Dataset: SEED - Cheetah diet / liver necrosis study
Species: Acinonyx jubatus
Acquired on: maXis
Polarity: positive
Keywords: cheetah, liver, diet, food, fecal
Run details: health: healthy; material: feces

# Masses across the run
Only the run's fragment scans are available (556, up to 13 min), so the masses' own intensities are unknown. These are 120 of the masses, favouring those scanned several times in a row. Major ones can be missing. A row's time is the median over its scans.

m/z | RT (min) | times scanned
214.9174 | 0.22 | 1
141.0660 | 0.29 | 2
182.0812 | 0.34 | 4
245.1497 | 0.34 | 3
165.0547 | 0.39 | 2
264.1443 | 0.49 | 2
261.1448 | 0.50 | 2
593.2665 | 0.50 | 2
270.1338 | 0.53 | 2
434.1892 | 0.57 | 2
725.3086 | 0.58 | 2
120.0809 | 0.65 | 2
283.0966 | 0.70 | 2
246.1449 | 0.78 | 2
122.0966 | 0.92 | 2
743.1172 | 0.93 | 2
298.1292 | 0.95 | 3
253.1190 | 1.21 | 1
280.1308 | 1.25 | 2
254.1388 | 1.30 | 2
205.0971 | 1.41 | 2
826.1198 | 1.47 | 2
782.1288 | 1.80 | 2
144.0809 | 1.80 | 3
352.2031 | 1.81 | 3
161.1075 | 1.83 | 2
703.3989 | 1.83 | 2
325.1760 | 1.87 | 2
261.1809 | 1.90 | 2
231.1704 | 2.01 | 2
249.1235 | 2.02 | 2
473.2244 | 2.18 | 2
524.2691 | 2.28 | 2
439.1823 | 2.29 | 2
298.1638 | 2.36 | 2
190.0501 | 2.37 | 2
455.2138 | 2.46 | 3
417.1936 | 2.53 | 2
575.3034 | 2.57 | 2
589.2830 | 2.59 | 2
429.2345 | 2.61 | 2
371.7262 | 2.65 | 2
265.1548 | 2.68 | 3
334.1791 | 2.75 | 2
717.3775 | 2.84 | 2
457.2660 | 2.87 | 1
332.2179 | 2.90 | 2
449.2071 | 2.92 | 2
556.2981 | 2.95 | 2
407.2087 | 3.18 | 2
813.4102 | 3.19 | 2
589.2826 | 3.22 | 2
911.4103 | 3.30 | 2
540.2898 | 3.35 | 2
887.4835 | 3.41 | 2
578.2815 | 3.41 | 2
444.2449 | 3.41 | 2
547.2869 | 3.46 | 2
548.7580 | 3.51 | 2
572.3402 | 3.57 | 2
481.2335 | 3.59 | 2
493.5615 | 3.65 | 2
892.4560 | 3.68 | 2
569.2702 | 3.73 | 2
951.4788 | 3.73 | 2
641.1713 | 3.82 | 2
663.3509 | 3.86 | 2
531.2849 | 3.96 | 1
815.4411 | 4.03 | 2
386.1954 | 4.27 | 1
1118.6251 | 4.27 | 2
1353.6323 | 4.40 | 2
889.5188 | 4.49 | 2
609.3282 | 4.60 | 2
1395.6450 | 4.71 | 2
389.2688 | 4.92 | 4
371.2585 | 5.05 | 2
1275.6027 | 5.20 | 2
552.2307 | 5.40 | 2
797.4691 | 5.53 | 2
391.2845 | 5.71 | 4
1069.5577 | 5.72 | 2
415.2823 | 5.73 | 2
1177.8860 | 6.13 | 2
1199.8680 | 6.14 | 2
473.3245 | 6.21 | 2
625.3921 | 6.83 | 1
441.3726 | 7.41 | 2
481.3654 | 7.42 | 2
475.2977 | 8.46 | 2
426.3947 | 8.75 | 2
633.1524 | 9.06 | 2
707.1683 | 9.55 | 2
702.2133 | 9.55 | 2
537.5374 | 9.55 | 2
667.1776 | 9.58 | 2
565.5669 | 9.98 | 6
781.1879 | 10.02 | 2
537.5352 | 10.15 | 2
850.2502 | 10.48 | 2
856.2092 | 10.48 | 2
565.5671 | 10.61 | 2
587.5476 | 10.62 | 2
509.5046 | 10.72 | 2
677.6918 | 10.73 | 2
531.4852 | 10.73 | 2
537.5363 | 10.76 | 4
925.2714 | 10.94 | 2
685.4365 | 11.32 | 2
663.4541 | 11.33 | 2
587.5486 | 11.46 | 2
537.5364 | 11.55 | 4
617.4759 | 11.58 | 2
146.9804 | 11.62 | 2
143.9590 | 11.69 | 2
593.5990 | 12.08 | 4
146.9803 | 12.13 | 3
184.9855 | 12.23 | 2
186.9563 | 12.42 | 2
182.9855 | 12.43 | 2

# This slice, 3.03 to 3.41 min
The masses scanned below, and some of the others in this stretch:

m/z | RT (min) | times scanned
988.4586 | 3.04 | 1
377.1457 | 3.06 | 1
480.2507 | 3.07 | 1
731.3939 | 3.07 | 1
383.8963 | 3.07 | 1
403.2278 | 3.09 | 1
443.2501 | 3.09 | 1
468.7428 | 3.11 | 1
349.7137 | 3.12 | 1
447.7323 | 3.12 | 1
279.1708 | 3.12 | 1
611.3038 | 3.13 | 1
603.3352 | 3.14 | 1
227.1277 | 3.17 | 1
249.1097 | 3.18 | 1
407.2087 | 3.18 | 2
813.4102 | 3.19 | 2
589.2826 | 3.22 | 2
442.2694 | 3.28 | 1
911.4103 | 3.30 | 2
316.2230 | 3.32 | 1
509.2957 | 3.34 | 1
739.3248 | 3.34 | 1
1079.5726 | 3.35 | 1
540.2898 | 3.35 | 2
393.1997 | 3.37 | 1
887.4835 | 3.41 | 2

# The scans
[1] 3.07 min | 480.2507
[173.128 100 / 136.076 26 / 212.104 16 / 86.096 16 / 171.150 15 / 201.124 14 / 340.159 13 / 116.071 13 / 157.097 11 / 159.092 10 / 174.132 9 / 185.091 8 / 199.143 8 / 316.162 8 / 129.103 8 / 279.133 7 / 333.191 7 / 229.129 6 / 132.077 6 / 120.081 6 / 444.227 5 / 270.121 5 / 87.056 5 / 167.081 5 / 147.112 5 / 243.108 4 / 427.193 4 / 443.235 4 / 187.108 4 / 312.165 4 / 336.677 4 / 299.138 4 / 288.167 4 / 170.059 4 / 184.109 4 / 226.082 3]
By mass alone: 173.128 C8H17N2O2+, 171.150 C9H19N2O+, 159.092 C10H11N2+, 157.097 C7H13N2O2+, 129.103 C6H13N2O+, 120.081 C8H10N+, 116.071 C5H10NO2+, 86.096 C5H12N+. Commonly read as 86.096 (leucine or isoleucine immonium), though other structures fit.

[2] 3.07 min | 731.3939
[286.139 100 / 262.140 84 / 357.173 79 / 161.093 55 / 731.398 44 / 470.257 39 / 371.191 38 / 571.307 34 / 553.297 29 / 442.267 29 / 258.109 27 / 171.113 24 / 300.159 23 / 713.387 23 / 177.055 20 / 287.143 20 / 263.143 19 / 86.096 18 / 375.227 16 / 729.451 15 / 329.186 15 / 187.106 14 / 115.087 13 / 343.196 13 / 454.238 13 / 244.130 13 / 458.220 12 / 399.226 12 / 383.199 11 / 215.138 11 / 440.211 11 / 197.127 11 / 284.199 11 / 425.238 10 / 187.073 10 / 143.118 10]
By mass alone: 171.113 C8H15N2O2+, 161.093 C6H13N2O3+, 143.118 C7H15N2O+, 86.096 C5H12N+. Commonly read as 86.096 (leucine or isoleucine immonium), though other structures fit.

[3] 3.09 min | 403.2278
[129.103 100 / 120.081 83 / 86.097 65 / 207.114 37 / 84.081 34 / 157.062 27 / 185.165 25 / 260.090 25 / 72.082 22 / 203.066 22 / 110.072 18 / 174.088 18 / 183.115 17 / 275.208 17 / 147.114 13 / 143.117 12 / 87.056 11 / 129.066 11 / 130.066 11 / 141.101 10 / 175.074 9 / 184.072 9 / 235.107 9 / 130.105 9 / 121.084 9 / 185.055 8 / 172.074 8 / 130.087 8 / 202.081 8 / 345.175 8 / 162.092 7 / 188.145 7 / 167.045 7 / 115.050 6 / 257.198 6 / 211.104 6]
By mass alone: 174.088 C6H12N3O3+, 130.087 C6H12NO2+, 129.103 C6H13N2O+, 129.066 C5H9N2O2+, 120.081 C8H10N+, 110.072 C5H8N3+, 86.097 C5H12N+, 84.081 C5H10N+. Commonly read as 120.081 (phenylalanine immonium), 110.072 (histidine immonium), 84.081 (lysine or pipecolate immonium), though other structures fit.

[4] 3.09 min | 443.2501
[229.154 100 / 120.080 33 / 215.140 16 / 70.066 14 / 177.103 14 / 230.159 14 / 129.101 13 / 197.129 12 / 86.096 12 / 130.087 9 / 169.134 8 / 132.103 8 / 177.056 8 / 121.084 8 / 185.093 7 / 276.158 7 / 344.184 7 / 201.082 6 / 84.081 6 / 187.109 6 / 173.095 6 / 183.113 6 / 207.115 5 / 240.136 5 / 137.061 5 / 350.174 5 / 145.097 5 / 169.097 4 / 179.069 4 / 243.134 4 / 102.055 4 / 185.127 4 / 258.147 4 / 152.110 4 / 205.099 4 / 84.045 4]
Ion C20H35N4O7+, likely [M+H]+ of C20H34N4O7; structure open. A better scan would help confirm this.
Assigned peaks:
243.134 C11H19N2O4+
229.154 C11H21N2O3+
215.140 C10H19N2O3+
197.129 C10H17N2O2+
183.113 C9H15N2O2+
177.103 C10H13N2O+
177.056 C10H9O3+
169.134 C9H17N2O+
169.097 C8H13N2O2+
145.097 C6H13N2O2+
137.061 C8H9O2+
132.103 C6H14NO2+
130.087 C6H12NO2+
129.101 C6H13N2O+
120.080 C8H10N+
102.055 C4H8NO2+
86.096 C5H12N+
84.081 C5H10N+
70.066 C4H8N+

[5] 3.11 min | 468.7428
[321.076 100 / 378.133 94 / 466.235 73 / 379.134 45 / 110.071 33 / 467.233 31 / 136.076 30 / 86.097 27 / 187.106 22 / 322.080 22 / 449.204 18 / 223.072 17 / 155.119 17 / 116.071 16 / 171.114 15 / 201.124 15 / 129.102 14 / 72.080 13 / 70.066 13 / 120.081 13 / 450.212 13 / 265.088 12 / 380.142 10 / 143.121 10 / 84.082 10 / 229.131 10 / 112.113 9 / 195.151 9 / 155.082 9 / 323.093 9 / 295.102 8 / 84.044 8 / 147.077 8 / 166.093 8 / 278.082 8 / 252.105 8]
By mass alone: 155.082 C7H11N2O2+, 147.077 C5H11N2O3+, 136.076 C8H10NO+, 120.081 C8H10N+, 116.071 C5H10NO2+, 110.071 C5H8N3+, 86.097 C5H12N+, 84.044 C4H6NO+. Commonly read as 136.076 (tyrosine immonium), 110.071 (histidine immonium), 86.097 (leucine or isoleucine immonium), though other structures fit.

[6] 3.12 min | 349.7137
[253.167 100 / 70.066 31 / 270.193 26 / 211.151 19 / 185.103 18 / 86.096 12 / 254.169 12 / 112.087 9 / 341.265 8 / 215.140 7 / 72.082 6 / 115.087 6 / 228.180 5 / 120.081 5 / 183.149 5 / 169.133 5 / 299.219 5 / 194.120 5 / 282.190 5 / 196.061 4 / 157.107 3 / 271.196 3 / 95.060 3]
By mass alone: 120.081 C8H10N+, 115.087 C5H11N2O+, 112.087 C5H10N3+, 86.096 C5H12N+.

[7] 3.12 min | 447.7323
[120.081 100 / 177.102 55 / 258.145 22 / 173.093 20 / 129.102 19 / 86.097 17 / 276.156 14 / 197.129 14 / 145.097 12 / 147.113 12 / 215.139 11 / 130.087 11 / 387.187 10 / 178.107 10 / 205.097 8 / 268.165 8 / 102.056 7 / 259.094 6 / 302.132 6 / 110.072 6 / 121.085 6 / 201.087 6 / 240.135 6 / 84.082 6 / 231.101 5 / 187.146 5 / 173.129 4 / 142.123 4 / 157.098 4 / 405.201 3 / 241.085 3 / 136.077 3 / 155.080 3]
By mass alone: 173.093 C7H13N2O3+, 147.113 C6H15N2O2+, 145.097 C6H13N2O2+, 130.087 C6H12NO2+, 129.102 C6H13N2O+, 120.081 C8H10N+, 86.097 C5H12N+. Commonly read as 120.081 (phenylalanine immonium), 86.097 (leucine or isoleucine immonium), though other structures fit.

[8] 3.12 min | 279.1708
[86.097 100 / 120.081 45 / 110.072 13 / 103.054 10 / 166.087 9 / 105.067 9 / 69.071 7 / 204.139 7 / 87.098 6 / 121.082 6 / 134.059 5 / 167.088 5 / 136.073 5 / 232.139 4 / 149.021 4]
Tentatively H-Leu-Phe-OH, CC(C)CC(N)C(=O)NC(Cc1ccccc1)C(=O)O or a related isomer (C15H22N2O3, [M+H]+). Likely class: Carboxylic acids and derivatives.
Assigned peaks:
204.139 C13H18NO+ (loss of C2H5NO2)
166.087 C9H12NO2+
134.059 C8H8NO+
120.081 C8H10N+
103.054 C8H7+
86.097 C5H12N+

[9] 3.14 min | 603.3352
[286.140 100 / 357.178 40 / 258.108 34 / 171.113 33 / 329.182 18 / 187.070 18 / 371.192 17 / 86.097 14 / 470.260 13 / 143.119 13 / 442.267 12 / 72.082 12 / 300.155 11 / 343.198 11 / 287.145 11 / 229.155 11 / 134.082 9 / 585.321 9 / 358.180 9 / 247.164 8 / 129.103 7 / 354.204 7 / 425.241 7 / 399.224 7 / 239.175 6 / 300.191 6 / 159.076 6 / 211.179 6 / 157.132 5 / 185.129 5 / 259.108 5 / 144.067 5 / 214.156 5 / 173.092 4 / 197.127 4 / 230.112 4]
By mass alone: 171.113 C8H15N2O2+, 129.103 C6H13N2O+, 86.097 C5H12N+. Candidate ion formulas, none certain: C26H47N6O10+ 0.41.

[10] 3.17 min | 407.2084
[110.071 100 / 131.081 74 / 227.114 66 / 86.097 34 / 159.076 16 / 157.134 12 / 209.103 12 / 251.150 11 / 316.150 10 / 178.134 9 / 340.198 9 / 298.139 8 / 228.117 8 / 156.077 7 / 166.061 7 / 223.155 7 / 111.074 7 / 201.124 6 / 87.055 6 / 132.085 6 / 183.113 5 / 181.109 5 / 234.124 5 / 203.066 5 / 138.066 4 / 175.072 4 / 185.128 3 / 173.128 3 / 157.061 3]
By mass alone: 159.076 C6H11N2O3+, 157.134 C8H17N2O+, 156.077 C6H10N3O2+, 131.081 C5H11N2O2+, 110.071 C5H8N3+, 87.055 C3H7N2O+, 86.097 C5H12N+. Commonly read as 110.071 (histidine immonium), 86.097 (leucine or isoleucine immonium), though other structures fit. Candidate ion formulas, none certain: C23H27N4O3+ 0.10.

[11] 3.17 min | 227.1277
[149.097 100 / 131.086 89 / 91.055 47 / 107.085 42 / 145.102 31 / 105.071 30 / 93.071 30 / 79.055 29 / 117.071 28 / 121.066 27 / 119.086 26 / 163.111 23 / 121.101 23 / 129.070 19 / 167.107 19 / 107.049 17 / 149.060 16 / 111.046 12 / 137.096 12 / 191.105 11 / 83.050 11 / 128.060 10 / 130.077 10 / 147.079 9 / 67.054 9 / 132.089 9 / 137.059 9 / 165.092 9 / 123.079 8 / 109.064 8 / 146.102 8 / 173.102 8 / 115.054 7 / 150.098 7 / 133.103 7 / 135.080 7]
12-hydroxyjasmonic acid, C12H18O4, [M+H]+, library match (level 2). SMILES C(C(=O)O)C1CCC(=O)C1CC=CCCO Isomers are not excluded. Compound class: Lipids and lipid-like molecules > Fatty Acyls.
Assigned peaks:
167.107 C10H15O2+ (piece *C1CCC(=O)C1CC=CCCO)
163.111 C11H15O+ (loss of CH2O2 + H2O)
149.097 C10H13O+ (loss of C2H6O3)
149.060 C9H9O2+
145.102 C11H13+
137.096 C9H13O+ (loss of C3H6O3)
131.086 C10H11+
129.070 C10H9+
121.101 C9H13+
119.086 C9H11+
117.071 C9H9+
115.054 C9H7+
109.064 C7H9O+
107.085 C8H11+
107.049 C7H7O+
105.071 C8H9+
91.055 C7H7+
83.050 C5H7O+
79.055 C6H7+

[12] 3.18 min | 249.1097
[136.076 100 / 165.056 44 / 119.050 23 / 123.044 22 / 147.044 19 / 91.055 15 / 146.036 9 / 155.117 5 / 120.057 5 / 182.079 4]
Comes out with scan 11, and together they fit one molecule, C12H18O4, as [M+H]+ there and [M+Na]+ here. That would make the ion C12H18NaO4+.

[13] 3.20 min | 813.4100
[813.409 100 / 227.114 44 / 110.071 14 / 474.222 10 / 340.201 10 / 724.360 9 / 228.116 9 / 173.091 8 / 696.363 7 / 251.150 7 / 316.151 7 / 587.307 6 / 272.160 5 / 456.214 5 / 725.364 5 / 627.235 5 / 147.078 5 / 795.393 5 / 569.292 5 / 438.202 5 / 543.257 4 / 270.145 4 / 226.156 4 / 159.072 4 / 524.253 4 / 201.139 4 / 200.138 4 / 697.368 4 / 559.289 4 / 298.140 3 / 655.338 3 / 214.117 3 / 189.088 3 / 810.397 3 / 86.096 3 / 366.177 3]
Ion C34H57N10O13+, likely [M+H]+ of C34H56N10O13; structure open. Likely class: Polypeptides.
Assigned peaks:
813.409 C34H57N10O13+ precursor
724.360 C31H50N9O11+ (loss of C3H7NO2)
696.363 C27H52N8O13+•
655.338 C23H47N10O12+
627.235 C24H35N8O12+
524.253 C15H38N7O13+
456.214 C24H30N3O6+
272.160 C12H22N3O4+
270.145 C12H20N3O4+
251.150 C12H19N4O2+
227.114 C9H15N4O3+
226.156 C11H20N3O2+
201.139 C13H17N2+
110.071 C5H8N3+
86.096 C5H12N+

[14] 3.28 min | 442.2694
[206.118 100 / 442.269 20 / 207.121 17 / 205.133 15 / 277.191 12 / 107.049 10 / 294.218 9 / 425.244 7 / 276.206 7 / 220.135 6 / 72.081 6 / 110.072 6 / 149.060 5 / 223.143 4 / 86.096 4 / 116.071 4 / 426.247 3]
Ion C25H36N3O4+, likely [M+H]+ of C25H35N3O4; structure open. Likely class: Phenols.
Assigned peaks:
442.269 C25H36N3O4+ precursor
425.244 C25H33N2O4+ (loss of NH3)
294.218 C16H28N3O2+
277.191 C16H25N2O2+
223.143 C12H19N2O2+
206.118 C12H16NO2+
205.133 C12H17N2O+
149.060 C9H9O2+
107.049 C7H7O+
86.096 C5H12N+
72.081 C4H10N+
Ranked candidates for C25H35N3O4 [M+H]+:
NCCCCN(CCCNC(=O)CCc1ccc(O)cc1)C(=O)CCc1ccc(O)cc1 (in silico): 11%
O=C(CCc1ccc(O)cc1)NCCCCNCCCNC(=O)CCc1ccc(O)cc1 (in silico): 5%
other: 84%

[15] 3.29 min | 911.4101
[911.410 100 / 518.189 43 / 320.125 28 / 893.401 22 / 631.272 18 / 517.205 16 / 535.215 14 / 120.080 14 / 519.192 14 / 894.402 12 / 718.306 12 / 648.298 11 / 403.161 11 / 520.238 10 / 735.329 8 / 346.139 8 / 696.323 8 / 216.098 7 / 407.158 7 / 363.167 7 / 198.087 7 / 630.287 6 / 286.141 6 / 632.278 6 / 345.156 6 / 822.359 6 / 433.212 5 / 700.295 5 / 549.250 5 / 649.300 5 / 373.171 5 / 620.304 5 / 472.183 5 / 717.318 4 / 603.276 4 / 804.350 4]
Ion formula probably C38H59N10O16+.
Assigned peaks:
911.410 C38H59N10O16+ precursor
893.401 C38H57N10O15+ (loss of H2O)
216.098 C8H14N3O4+
198.087 C8H12N3O3+
120.080 C8H10N+

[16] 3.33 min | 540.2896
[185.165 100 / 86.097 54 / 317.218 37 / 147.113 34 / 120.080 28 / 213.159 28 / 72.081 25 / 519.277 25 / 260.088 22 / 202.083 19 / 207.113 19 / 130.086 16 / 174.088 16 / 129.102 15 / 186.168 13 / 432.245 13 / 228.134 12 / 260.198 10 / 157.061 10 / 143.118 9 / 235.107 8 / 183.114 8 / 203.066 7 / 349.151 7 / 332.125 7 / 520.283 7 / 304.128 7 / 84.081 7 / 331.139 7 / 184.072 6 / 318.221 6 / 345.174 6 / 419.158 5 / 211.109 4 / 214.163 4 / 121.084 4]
By mass alone: 157.061 C6H9N2O3+, 147.113 C6H15N2O2+, 143.118 C7H15N2O+, 130.086 C6H12NO2+, 129.102 C6H13N2O+, 120.080 C8H10N+, 86.097 C5H12N+, 84.081 C5H10N+, 72.081 C4H10N+. Commonly read as 120.080 (phenylalanine immonium), though other structures fit.

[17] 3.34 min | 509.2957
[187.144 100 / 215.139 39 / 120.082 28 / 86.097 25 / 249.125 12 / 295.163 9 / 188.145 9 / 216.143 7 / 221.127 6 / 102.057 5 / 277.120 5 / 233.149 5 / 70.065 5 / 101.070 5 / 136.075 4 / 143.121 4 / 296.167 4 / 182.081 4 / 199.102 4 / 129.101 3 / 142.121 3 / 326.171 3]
Ion C25H41N4O7+, likely [M+H]+ of C25H40N4O7; structure open.
Assigned peaks:
215.139 C10H19N2O3+
187.144 C9H19N2O2+
120.082 C8H10N+
101.070 C4H9N2O+
86.097 C5H12N+
70.065 C4H8N+

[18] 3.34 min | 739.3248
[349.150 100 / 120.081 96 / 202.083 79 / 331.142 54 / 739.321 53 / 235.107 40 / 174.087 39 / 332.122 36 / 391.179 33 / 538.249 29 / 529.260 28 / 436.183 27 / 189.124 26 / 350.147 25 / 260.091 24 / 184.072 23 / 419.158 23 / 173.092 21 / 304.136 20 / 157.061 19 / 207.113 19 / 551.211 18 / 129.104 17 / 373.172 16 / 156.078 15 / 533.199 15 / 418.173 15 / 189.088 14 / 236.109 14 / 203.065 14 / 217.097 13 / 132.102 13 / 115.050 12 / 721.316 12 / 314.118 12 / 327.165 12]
Neutral losses: H2O to 721.316. By mass alone: 174.087 C6H12N3O3+, 173.092 C7H13N2O3+, 157.061 C6H9N2O3+, 120.081 C8H10N+, 115.050 C4H7N2O2+. Commonly read as 120.081 (phenylalanine immonium), though other structures fit. Candidate ion formulas, none certain: C43H43N6O6+ 0.14.

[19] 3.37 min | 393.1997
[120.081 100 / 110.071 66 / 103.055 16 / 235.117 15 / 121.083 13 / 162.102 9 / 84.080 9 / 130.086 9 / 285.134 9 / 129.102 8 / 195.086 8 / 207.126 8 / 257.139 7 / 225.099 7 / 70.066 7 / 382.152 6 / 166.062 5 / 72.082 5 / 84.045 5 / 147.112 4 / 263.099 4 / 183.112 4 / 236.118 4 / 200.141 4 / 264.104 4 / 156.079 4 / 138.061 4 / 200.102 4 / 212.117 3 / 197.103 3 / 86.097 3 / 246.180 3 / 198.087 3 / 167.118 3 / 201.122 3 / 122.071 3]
By mass alone: 162.102 C9H12N3+, 130.086 C6H12NO2+, 129.102 C6H13N2O+, 120.081 C8H10N+, 110.071 C5H8N3+, 70.066 C4H8N+. Commonly read as 120.081 (phenylalanine immonium), 110.071 (histidine immonium), though other structures fit. Candidate ion formulas, none certain: C19H26N6NaO2+ 0.30.

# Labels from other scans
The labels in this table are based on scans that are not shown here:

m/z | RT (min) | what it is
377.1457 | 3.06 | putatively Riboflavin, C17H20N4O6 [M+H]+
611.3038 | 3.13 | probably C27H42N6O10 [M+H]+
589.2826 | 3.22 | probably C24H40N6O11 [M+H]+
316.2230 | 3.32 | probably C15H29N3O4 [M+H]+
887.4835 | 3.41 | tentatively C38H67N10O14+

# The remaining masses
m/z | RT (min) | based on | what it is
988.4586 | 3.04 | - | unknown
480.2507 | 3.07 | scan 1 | unknown
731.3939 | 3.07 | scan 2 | unknown
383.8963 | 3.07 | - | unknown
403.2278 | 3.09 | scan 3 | unknown
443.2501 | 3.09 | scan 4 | probably C20H34N4O7 [M+H]+
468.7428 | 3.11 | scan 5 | unknown
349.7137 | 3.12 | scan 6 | unknown
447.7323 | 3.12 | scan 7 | unknown
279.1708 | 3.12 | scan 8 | tentatively H-Leu-Phe-OH or an isomer, C15H22N2O3 [M+H]+
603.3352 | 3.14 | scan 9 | unknown
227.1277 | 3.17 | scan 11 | putatively 12-hydroxyjasmonic acid, C12H18O4 [M+H]+
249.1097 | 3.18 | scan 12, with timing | probably [M+Na]+ of the molecule that gives 227.1277 (putatively 12-hydroxyjasmonic acid)
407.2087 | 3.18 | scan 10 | unknown
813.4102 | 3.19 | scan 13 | probably C34H56N10O13 [M+H]+
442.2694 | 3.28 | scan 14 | probably C25H35N3O4 [M+H]+
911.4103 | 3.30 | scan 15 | tentatively C38H59N10O16+
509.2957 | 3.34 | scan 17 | probably C25H40N4O7 [M+H]+
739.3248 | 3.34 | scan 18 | unknown
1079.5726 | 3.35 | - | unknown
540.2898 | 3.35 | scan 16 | unknown
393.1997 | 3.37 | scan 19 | unknown

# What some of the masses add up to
- At 3.17 min, 2 masses probably come from one molecule, putatively 12-hydroxyjasmonic acid (C12H18O4): 227.1277 [M+H]+ and 249.1097 [M+Na]+.